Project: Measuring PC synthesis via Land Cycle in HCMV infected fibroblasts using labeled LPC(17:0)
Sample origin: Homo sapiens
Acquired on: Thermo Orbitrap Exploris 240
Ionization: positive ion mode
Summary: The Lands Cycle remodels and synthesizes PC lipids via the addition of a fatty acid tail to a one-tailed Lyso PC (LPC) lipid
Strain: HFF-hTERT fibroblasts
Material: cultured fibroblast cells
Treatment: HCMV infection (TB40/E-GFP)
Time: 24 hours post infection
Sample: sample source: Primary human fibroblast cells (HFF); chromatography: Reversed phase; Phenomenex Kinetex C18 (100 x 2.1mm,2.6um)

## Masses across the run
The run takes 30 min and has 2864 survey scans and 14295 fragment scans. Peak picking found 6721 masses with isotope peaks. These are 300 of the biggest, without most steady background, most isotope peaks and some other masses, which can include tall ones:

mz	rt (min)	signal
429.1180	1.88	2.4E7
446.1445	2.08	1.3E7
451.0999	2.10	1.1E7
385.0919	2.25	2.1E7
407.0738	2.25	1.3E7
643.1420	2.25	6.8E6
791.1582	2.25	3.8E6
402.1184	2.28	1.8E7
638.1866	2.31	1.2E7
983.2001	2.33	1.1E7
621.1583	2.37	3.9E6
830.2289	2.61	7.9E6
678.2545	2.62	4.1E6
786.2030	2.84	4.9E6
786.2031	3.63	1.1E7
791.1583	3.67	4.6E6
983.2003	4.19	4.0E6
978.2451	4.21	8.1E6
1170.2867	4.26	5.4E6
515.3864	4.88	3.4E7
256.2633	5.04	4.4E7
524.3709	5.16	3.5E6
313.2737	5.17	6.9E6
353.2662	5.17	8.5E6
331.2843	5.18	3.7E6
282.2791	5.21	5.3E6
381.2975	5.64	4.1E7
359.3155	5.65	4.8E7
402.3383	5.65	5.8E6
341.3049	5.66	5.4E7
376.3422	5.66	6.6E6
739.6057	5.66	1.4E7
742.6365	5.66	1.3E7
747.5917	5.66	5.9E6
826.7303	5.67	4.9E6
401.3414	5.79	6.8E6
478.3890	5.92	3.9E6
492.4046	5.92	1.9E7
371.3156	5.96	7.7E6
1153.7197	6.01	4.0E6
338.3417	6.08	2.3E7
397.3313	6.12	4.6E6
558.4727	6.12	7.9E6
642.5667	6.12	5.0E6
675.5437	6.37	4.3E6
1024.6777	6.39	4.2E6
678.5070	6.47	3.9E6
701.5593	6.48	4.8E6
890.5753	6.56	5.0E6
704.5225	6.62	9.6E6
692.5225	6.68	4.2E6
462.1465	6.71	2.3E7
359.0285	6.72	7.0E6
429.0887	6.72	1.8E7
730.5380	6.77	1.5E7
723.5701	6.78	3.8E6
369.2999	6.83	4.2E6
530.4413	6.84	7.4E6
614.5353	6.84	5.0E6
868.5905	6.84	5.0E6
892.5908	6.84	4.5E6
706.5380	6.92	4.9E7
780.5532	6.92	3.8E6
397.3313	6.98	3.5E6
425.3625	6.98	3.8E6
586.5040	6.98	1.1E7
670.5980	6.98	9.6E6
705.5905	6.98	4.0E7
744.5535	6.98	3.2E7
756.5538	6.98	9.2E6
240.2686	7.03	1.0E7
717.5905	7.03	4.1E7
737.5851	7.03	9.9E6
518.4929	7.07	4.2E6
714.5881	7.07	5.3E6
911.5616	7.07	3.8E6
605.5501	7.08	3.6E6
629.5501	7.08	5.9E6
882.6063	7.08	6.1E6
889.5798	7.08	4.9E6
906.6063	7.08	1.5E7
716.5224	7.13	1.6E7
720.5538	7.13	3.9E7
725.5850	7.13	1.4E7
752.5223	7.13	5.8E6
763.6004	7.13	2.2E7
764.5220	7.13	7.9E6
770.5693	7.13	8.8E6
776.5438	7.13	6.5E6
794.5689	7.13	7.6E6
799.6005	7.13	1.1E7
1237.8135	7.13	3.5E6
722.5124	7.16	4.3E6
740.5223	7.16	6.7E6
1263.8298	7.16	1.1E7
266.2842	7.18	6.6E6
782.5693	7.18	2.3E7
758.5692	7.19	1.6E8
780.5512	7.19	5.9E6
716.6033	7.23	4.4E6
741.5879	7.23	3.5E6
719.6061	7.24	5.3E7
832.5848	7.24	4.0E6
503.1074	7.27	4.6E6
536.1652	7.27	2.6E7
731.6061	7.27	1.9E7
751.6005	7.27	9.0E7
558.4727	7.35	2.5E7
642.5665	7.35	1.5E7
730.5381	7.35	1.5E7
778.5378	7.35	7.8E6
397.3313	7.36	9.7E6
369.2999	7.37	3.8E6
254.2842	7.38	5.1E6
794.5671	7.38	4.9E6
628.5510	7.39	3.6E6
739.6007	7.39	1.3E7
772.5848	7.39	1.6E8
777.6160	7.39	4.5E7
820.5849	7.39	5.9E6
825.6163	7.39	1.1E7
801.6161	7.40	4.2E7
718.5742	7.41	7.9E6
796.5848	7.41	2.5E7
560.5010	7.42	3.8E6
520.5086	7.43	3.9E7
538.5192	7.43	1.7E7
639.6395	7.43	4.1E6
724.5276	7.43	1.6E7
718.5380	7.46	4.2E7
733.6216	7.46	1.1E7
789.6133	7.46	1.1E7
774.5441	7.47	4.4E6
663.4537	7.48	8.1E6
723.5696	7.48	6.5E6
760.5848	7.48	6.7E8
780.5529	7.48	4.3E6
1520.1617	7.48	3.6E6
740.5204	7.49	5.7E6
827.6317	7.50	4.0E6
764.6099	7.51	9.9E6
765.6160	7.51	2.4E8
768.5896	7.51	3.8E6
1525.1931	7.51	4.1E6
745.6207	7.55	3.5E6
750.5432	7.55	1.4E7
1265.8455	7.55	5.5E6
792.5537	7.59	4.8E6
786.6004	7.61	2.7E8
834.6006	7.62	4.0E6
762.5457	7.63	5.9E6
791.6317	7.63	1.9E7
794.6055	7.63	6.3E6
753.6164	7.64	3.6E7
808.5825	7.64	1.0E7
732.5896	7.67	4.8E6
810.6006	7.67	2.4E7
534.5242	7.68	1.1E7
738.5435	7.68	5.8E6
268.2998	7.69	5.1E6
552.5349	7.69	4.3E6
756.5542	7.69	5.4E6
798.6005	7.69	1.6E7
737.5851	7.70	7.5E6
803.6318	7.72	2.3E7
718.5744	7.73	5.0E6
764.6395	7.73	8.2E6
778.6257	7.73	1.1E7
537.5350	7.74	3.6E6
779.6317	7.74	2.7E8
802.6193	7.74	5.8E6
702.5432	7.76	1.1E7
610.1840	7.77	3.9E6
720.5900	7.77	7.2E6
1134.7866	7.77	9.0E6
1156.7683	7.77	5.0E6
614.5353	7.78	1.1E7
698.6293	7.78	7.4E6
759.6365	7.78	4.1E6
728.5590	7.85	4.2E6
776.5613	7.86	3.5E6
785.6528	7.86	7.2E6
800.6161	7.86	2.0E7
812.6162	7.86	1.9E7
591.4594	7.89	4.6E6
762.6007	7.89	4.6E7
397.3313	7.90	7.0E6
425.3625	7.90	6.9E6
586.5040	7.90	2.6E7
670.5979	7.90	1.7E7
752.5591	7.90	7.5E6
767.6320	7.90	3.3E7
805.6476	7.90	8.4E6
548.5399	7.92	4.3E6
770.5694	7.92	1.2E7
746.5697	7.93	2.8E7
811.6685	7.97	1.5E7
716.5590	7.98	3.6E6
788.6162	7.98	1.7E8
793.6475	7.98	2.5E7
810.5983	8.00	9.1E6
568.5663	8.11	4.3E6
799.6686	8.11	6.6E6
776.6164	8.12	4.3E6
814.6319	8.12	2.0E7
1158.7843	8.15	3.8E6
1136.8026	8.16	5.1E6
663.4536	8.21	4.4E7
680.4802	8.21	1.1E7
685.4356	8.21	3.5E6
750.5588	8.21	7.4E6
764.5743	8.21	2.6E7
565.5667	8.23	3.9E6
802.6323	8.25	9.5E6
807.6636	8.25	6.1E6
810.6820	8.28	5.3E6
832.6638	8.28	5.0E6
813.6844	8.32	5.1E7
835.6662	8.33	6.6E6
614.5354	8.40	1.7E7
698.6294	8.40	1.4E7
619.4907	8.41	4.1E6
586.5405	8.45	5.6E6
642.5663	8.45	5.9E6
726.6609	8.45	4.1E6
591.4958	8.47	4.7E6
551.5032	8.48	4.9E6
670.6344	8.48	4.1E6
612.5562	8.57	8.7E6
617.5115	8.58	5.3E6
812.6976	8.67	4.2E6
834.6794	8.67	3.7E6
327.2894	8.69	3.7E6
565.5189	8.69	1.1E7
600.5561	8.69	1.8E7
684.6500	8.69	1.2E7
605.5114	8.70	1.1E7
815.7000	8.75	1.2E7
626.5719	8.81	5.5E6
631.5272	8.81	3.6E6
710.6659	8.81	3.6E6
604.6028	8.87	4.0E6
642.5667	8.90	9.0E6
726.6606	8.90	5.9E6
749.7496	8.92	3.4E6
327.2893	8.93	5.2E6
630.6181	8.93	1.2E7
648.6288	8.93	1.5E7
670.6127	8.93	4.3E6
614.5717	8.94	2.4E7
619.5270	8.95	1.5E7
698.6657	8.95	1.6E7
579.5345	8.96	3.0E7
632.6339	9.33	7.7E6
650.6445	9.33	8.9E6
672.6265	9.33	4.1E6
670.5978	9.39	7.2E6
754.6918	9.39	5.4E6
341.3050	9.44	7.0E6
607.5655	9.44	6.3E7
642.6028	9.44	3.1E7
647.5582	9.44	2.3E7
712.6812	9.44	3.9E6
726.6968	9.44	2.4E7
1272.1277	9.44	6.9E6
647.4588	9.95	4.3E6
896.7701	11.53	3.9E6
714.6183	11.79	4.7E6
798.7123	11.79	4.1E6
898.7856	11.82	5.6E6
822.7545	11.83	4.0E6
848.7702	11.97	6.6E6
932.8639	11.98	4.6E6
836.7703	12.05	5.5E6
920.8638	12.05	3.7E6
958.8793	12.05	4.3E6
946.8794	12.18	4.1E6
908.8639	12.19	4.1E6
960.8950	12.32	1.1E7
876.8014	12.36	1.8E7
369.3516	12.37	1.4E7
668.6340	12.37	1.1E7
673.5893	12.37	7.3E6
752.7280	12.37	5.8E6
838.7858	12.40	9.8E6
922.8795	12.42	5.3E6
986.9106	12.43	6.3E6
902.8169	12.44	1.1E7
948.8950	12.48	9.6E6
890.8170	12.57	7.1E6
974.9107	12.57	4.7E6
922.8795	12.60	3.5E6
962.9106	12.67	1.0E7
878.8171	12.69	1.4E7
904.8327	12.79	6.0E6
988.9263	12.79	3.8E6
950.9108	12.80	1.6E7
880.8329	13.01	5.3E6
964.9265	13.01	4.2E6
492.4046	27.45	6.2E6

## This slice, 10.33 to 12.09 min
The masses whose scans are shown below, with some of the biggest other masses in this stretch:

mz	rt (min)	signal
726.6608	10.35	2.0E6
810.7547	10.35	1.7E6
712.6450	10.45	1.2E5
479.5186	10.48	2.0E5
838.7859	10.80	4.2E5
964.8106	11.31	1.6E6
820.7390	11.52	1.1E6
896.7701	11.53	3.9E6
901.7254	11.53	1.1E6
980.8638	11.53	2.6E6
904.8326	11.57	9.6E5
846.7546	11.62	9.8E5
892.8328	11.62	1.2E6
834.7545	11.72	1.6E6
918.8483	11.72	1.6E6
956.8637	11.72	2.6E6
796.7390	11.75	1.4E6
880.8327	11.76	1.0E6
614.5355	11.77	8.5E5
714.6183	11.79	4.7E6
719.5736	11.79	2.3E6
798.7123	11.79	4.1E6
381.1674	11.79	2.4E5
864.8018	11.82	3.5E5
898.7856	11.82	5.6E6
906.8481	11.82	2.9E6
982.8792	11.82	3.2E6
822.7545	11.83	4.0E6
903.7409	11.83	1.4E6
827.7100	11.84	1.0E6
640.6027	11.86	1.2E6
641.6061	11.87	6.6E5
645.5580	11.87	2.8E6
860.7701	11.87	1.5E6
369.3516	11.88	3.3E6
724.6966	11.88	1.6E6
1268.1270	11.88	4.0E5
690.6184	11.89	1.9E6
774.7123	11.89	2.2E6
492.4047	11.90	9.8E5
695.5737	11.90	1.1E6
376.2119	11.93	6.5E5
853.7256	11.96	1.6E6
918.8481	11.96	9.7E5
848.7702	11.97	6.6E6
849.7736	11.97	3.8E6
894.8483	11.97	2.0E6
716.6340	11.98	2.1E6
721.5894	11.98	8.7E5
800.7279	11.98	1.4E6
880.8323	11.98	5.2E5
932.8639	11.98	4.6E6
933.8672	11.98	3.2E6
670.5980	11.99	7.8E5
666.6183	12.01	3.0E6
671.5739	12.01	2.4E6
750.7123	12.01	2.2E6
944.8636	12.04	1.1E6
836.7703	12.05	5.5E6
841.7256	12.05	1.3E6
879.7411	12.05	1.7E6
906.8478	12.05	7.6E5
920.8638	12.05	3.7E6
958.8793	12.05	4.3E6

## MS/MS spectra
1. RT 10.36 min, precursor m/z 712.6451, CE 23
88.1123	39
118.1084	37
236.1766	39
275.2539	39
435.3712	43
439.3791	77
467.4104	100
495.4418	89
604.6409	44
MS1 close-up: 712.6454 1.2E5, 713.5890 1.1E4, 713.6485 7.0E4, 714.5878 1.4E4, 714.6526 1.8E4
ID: The ion is C43H86NO6+. Likely class: Glycerolipids.
Peak formulas, by exact mass:
  236.1766 C15H24O2+•
  439.3791 C27H51O4+
  467.4104 C29H55O4+
  495.4418 C31H59O4+

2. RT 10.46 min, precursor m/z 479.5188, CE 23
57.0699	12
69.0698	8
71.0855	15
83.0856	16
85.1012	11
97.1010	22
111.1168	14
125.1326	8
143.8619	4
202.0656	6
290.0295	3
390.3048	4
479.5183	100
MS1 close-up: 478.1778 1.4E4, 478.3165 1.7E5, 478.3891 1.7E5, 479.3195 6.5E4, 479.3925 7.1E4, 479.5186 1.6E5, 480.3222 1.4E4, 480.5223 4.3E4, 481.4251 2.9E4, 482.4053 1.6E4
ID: Likely formula C33H66O ([M+H]+, ion C33H67O+).
Peak formulas, by exact mass:
  57.0699 C4H9+
  69.0698 C5H9+
  71.0855 C5H11+
  83.0856 C6H11+
  85.1012 C6H13+
  97.1010 C7H13+
  111.1168 C8H15+
  125.1326 C9H17+
  479.5183 C33H67O+ precursor

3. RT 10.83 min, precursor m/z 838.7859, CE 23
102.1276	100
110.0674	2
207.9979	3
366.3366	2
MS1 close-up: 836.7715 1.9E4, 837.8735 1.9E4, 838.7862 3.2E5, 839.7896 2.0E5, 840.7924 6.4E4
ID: The ion is C52H104NO6+.

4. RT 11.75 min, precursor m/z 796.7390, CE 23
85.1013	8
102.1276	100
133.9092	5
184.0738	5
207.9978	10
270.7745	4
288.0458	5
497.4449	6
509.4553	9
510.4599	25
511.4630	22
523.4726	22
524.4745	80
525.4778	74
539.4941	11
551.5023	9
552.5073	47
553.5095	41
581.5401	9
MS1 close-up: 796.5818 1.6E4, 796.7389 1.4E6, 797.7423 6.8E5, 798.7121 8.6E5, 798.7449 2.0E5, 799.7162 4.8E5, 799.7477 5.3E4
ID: The ion is C49H98NO6+.

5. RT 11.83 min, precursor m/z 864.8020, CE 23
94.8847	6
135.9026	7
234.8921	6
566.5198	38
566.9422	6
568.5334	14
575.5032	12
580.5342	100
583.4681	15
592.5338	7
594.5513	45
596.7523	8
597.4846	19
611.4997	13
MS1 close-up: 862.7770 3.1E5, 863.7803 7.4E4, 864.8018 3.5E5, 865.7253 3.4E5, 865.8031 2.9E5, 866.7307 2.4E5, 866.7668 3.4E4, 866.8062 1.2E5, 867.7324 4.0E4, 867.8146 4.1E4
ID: Ion formula probably C54H106NO6+. A better scan would help confirm this.

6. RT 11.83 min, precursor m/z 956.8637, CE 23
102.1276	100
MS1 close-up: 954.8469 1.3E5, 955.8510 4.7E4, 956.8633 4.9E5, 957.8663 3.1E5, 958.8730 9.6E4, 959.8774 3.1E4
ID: Ion formula probably C61H114NO6+.

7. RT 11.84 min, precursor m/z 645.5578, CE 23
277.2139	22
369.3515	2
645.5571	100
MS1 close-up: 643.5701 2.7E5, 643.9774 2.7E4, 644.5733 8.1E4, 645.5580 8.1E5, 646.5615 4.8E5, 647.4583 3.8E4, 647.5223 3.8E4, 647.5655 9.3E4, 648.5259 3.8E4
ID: A weak lead: CE 16:1, C43H74O2, [M+Na]+.
Peak formulas, by exact mass:
  277.2139 C16H30NaO2+
  369.3515 C27H45+
  645.5571 C43H74NaO2+ precursor

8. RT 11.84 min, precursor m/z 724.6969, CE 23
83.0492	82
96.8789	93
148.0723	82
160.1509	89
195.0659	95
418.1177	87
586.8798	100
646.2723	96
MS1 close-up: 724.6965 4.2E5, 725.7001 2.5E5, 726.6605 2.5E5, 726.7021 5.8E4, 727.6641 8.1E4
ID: Ion formula probably C49H90NO2+. A better scan would help confirm this. Much of the strong signal is not assigned to this ion.

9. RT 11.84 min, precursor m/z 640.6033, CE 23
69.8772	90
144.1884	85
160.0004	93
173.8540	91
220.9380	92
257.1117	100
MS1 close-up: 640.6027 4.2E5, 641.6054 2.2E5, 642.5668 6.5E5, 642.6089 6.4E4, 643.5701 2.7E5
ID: Elutes with scan 7, and together they fit one molecule, C43H74O2, as [M+Na]+ there and [M+NH4]+ here. So this ion is probably C43H78NO2+.

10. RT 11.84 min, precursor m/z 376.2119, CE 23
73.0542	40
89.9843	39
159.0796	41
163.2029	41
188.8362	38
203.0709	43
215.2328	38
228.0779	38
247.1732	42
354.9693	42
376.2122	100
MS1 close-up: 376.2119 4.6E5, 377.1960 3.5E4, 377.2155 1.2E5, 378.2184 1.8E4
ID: Ion formula probably C21H30NO5+. A better scan would help confirm this. Much of the strong signal is not assigned to this ion.

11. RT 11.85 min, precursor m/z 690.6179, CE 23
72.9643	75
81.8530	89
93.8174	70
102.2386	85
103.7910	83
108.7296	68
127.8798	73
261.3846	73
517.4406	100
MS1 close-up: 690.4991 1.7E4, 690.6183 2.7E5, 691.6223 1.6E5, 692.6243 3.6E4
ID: Ion formula probably C47H80NO2+. A better scan would help confirm this. Much of the strong signal is not assigned to this ion.

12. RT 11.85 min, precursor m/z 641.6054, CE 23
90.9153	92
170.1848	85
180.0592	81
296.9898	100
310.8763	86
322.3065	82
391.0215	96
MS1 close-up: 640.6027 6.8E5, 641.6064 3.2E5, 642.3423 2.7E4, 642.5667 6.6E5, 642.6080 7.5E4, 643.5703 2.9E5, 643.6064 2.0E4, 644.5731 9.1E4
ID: Ion formula probably C43H78NO2+. The selected precursor is its M+1 isotope peak.

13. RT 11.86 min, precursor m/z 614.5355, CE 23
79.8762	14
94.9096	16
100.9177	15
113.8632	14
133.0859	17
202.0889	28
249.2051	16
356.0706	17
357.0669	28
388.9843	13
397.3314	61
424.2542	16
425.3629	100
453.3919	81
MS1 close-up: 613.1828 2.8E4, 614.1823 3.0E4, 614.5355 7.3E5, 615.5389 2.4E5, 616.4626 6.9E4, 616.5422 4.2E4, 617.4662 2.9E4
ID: The ion is C36H72NO6+. A better scan would help confirm this.

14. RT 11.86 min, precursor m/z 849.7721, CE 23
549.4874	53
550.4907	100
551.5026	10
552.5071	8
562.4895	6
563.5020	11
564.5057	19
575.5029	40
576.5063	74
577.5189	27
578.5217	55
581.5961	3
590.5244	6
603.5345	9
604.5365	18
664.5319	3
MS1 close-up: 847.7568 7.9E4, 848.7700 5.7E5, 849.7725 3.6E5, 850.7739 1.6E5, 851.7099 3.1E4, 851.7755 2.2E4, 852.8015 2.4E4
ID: The ion is C53H102NO6+. The selected precursor is its M+1 isotope peak.

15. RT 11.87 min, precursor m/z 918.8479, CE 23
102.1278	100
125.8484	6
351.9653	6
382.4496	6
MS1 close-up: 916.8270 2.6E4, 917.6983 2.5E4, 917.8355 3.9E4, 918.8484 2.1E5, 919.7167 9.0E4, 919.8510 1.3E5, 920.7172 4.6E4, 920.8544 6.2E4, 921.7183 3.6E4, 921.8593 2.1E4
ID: The ion is C58H112NO6+. Likely class: Glycerolipids.

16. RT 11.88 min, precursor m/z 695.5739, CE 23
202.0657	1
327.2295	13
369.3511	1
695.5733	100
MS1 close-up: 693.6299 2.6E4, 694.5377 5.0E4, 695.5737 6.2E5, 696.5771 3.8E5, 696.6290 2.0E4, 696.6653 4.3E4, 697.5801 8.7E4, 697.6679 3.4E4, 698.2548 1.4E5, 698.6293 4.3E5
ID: A weak lead: CE 20:4, C47H76O2, [M+Na]+. Another ion of the same compound would help confirm this.
Peak formulas, by exact mass:
  327.2295 C20H32NaO2+
  369.3511 C27H45+
  695.5733 C47H76NaO2+ precursor

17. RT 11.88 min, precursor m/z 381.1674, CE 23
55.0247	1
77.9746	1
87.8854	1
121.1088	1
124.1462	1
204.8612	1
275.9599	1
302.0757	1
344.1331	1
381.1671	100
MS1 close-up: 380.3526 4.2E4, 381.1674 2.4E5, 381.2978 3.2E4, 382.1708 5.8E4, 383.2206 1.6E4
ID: Ion formula probably C21H26NaO5+. Another ion of the same compound would help confirm this.

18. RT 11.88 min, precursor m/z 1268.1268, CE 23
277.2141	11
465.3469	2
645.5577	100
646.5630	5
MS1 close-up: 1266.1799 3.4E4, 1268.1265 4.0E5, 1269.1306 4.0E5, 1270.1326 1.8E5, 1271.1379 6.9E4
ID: Elutes with scan 7, and the two masses fit one molecule, C43H74O2, as [M+Na]+ there and [2M+Na]+ here. The ion is then C86H148NaO4+.

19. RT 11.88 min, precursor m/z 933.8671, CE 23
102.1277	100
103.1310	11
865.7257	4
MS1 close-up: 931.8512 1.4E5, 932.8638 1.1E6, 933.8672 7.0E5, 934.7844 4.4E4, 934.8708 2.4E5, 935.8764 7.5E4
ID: The ion is C59H114NO6+. The selected precursor is its M+1 isotope peak.

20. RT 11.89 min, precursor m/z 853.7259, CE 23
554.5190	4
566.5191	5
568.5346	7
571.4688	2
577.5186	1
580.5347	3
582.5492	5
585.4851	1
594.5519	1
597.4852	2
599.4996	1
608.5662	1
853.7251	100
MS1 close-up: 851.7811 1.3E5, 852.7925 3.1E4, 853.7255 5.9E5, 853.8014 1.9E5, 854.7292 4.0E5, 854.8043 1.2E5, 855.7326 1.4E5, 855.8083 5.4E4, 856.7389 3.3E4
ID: The ion is C53H98NaO6+. Another ion of the same compound would help confirm this.

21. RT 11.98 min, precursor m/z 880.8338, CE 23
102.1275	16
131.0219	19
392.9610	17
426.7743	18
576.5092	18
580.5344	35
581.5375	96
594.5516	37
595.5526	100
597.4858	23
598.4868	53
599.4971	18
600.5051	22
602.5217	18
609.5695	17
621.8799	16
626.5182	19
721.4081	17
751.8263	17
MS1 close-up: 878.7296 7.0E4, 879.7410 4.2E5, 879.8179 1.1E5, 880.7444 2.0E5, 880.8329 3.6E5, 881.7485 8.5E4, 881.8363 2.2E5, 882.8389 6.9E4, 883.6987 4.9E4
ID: Ion formula probably C55H110NO6+. A better scan would help confirm this.

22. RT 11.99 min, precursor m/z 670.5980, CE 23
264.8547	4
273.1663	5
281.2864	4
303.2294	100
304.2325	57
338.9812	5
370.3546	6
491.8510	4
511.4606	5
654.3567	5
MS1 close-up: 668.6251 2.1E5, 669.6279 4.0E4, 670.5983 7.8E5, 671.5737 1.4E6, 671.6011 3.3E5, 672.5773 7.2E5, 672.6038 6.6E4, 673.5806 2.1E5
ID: The ion is C40H80NO6+. A better scan would help confirm this.

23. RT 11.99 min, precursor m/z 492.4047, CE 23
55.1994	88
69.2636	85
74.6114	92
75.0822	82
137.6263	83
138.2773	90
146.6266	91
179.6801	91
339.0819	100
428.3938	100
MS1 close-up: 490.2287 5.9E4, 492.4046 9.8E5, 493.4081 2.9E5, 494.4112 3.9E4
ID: Ion formula probably C30H54NO4+. A better scan would help confirm this. Much of the strong signal is not assigned to this ion.

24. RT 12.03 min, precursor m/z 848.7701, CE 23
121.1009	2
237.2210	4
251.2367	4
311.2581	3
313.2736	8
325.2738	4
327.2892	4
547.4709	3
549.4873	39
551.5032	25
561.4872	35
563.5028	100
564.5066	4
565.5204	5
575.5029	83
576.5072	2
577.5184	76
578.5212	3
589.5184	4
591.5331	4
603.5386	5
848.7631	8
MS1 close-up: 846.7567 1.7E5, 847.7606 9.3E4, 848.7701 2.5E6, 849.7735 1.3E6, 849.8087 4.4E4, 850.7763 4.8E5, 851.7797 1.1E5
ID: [M+NH4]+ of TG 50:2, C53H98O6 (rule-based lipid annotation).
Peak formulas, by exact mass:
  237.2210 C16H29O+
  313.2736 C19H37O3+
  325.2738 C20H37O3+
  327.2892 C20H39O3+
  549.4873 C35H65O4+
  551.5032 C35H67O4+
  561.4872 C36H65O4+
  563.5028 C36H67O4+
  565.5204 C36H69O4+
  575.5029 C37H67O4+
  577.5184 C37H69O4+
  848.7631 C53H102NO6+ precursor

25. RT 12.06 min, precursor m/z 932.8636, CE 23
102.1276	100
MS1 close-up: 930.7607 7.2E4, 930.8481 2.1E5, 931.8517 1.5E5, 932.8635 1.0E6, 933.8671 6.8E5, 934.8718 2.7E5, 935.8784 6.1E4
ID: Ion formula probably C59H114NO6+.

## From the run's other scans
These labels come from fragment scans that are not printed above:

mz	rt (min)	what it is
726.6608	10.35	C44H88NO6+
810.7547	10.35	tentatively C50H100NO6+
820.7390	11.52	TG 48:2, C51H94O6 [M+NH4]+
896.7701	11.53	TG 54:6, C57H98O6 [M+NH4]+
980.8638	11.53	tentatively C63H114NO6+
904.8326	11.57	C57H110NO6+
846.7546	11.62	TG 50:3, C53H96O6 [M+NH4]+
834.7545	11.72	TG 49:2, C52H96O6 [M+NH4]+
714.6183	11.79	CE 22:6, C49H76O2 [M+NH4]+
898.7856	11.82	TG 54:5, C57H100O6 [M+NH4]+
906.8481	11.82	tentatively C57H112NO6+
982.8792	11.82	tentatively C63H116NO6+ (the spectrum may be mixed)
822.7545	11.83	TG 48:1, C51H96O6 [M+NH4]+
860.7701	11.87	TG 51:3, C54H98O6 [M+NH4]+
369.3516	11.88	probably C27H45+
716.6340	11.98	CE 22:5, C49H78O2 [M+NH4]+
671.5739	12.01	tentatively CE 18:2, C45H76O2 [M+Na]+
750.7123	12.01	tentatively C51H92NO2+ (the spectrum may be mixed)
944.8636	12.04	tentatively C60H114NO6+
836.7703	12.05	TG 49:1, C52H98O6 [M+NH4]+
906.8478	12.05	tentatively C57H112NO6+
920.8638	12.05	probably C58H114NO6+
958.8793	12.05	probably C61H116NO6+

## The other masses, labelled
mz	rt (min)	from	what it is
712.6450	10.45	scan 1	C43H86NO6+
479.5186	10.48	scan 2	probably C33H66O [M+H]+
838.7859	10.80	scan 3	C52H104NO6+
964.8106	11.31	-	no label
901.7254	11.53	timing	probably [M+Na]+ of the molecule that gives 896.7701 (TG 54:6)
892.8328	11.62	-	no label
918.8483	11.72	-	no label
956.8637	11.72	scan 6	tentatively C61H114NO6+
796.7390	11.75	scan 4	probably C49H98NO6+
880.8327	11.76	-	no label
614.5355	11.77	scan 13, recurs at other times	probably C36H72NO6+ (perhaps background, or a peak's tail)
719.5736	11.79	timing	probably [M+Na]+ of the molecule that gives 714.6183 (CE 22:6)
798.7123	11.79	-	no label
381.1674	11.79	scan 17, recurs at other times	tentatively C21H26NaO5+ (perhaps background, or a peak's tail)
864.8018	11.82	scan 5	tentatively C54H106NO6+
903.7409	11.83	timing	probably [M+Na]+ of the molecule that gives 898.7856 (TG 54:5)
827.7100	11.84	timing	probably [M+Na]+ of the molecule that gives 822.7545 (TG 48:1)
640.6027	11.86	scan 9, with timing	probably [M+NH4]+ of the molecule that gives 645.5580 (tentatively CE 16:1)
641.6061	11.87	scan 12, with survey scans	probably an isotope peak of 640.6027
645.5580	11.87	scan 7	tentatively CE 16:1, C43H74O2 [M+Na]+
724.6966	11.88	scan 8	tentatively C49H90NO2+ (the spectrum may be mixed)
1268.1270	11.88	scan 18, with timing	probably [2M+Na]+ of the molecule that gives 645.5580 (tentatively CE 16:1)
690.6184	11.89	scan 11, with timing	probably [M+NH4]+ of the molecule that gives 695.5737 (tentatively CE 20:4)
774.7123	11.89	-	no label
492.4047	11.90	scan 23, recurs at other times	tentatively C30H54NO4+ (the spectrum may be mixed) (perhaps background, or a peak's tail)
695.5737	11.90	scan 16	tentatively CE 20:4, C47H76O2 [M+Na]+
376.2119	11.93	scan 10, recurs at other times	tentatively C21H30NO5+ (the spectrum may be mixed) (perhaps background, or a peak's tail)
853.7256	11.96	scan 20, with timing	probably [M+Na]+ of the molecule that gives 848.7702 (TG 50:2)
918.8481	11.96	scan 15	C58H112NO6+
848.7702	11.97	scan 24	TG 50:2, C53H98O6 [M+NH4]+
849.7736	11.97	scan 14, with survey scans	probably an isotope peak of 848.7702
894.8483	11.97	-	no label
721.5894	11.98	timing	probably [M+Na]+ of the molecule that gives 716.6340 (CE 22:5)
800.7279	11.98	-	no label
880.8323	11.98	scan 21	tentatively C55H110NO6+
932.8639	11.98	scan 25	tentatively C59H114NO6+
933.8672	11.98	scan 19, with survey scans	probably an isotope peak of 932.8639
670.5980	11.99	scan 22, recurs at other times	probably C40H80NO6+ (perhaps background, or a peak's tail)
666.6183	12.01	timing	probably [M+NH4]+ of the molecule that gives 671.5739 (tentatively CE 18:2)
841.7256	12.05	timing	probably [M+Na]+ of the molecule that gives 836.7703 (TG 49:1)
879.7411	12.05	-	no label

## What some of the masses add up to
- At 11.53 min, 2 masses probably come from one molecule, TG 54:6 (C57H98O6): 896.7701 [M+NH4]+ and 901.7254 [M+Na]+.
- At 11.79 min, 2 masses probably come from one molecule, CE 22:6 (C49H76O2): 714.6183 [M+NH4]+ and 719.5736 [M+Na]+.
- At 11.82 min, 2 masses probably come from one molecule, TG 54:5 (C57H100O6): 898.7856 [M+NH4]+ and 903.7409 [M+Na]+.
- At 11.83 min, 2 masses probably come from one molecule, TG 48:1 (C51H96O6): 822.7545 [M+NH4]+ and 827.7100 [M+Na]+.
- At 11.87 min, 3 masses probably come from one molecule, tentatively CE 16:1 (C43H74O2): 645.5580 [M+Na]+, 640.6027 [M+NH4]+ and 1268.1270 [2M+Na]+.
- At 11.90 min, 2 masses probably come from one molecule, tentatively CE 20:4 (C47H76O2): 695.5737 [M+Na]+ and 690.6184 [M+NH4]+.
- At 11.97 min, 2 masses probably come from one molecule, TG 50:2 (C53H98O6): 848.7702 [M+NH4]+ and 853.7256 [M+Na]+.
- At 11.98 min, 2 masses probably come from one molecule, CE 22:5 (C49H78O2): 716.6340 [M+NH4]+ and 721.5894 [M+Na]+.
- At 12.01 min, 2 masses probably come from one molecule, tentatively CE 18:2 (C45H76O2): 671.5739 [M+Na]+ and 666.6183 [M+NH4]+.
- At 12.05 min, 2 masses probably come from one molecule, TG 49:1 (C52H98O6): 836.7703 [M+NH4]+ and 841.7256 [M+Na]+.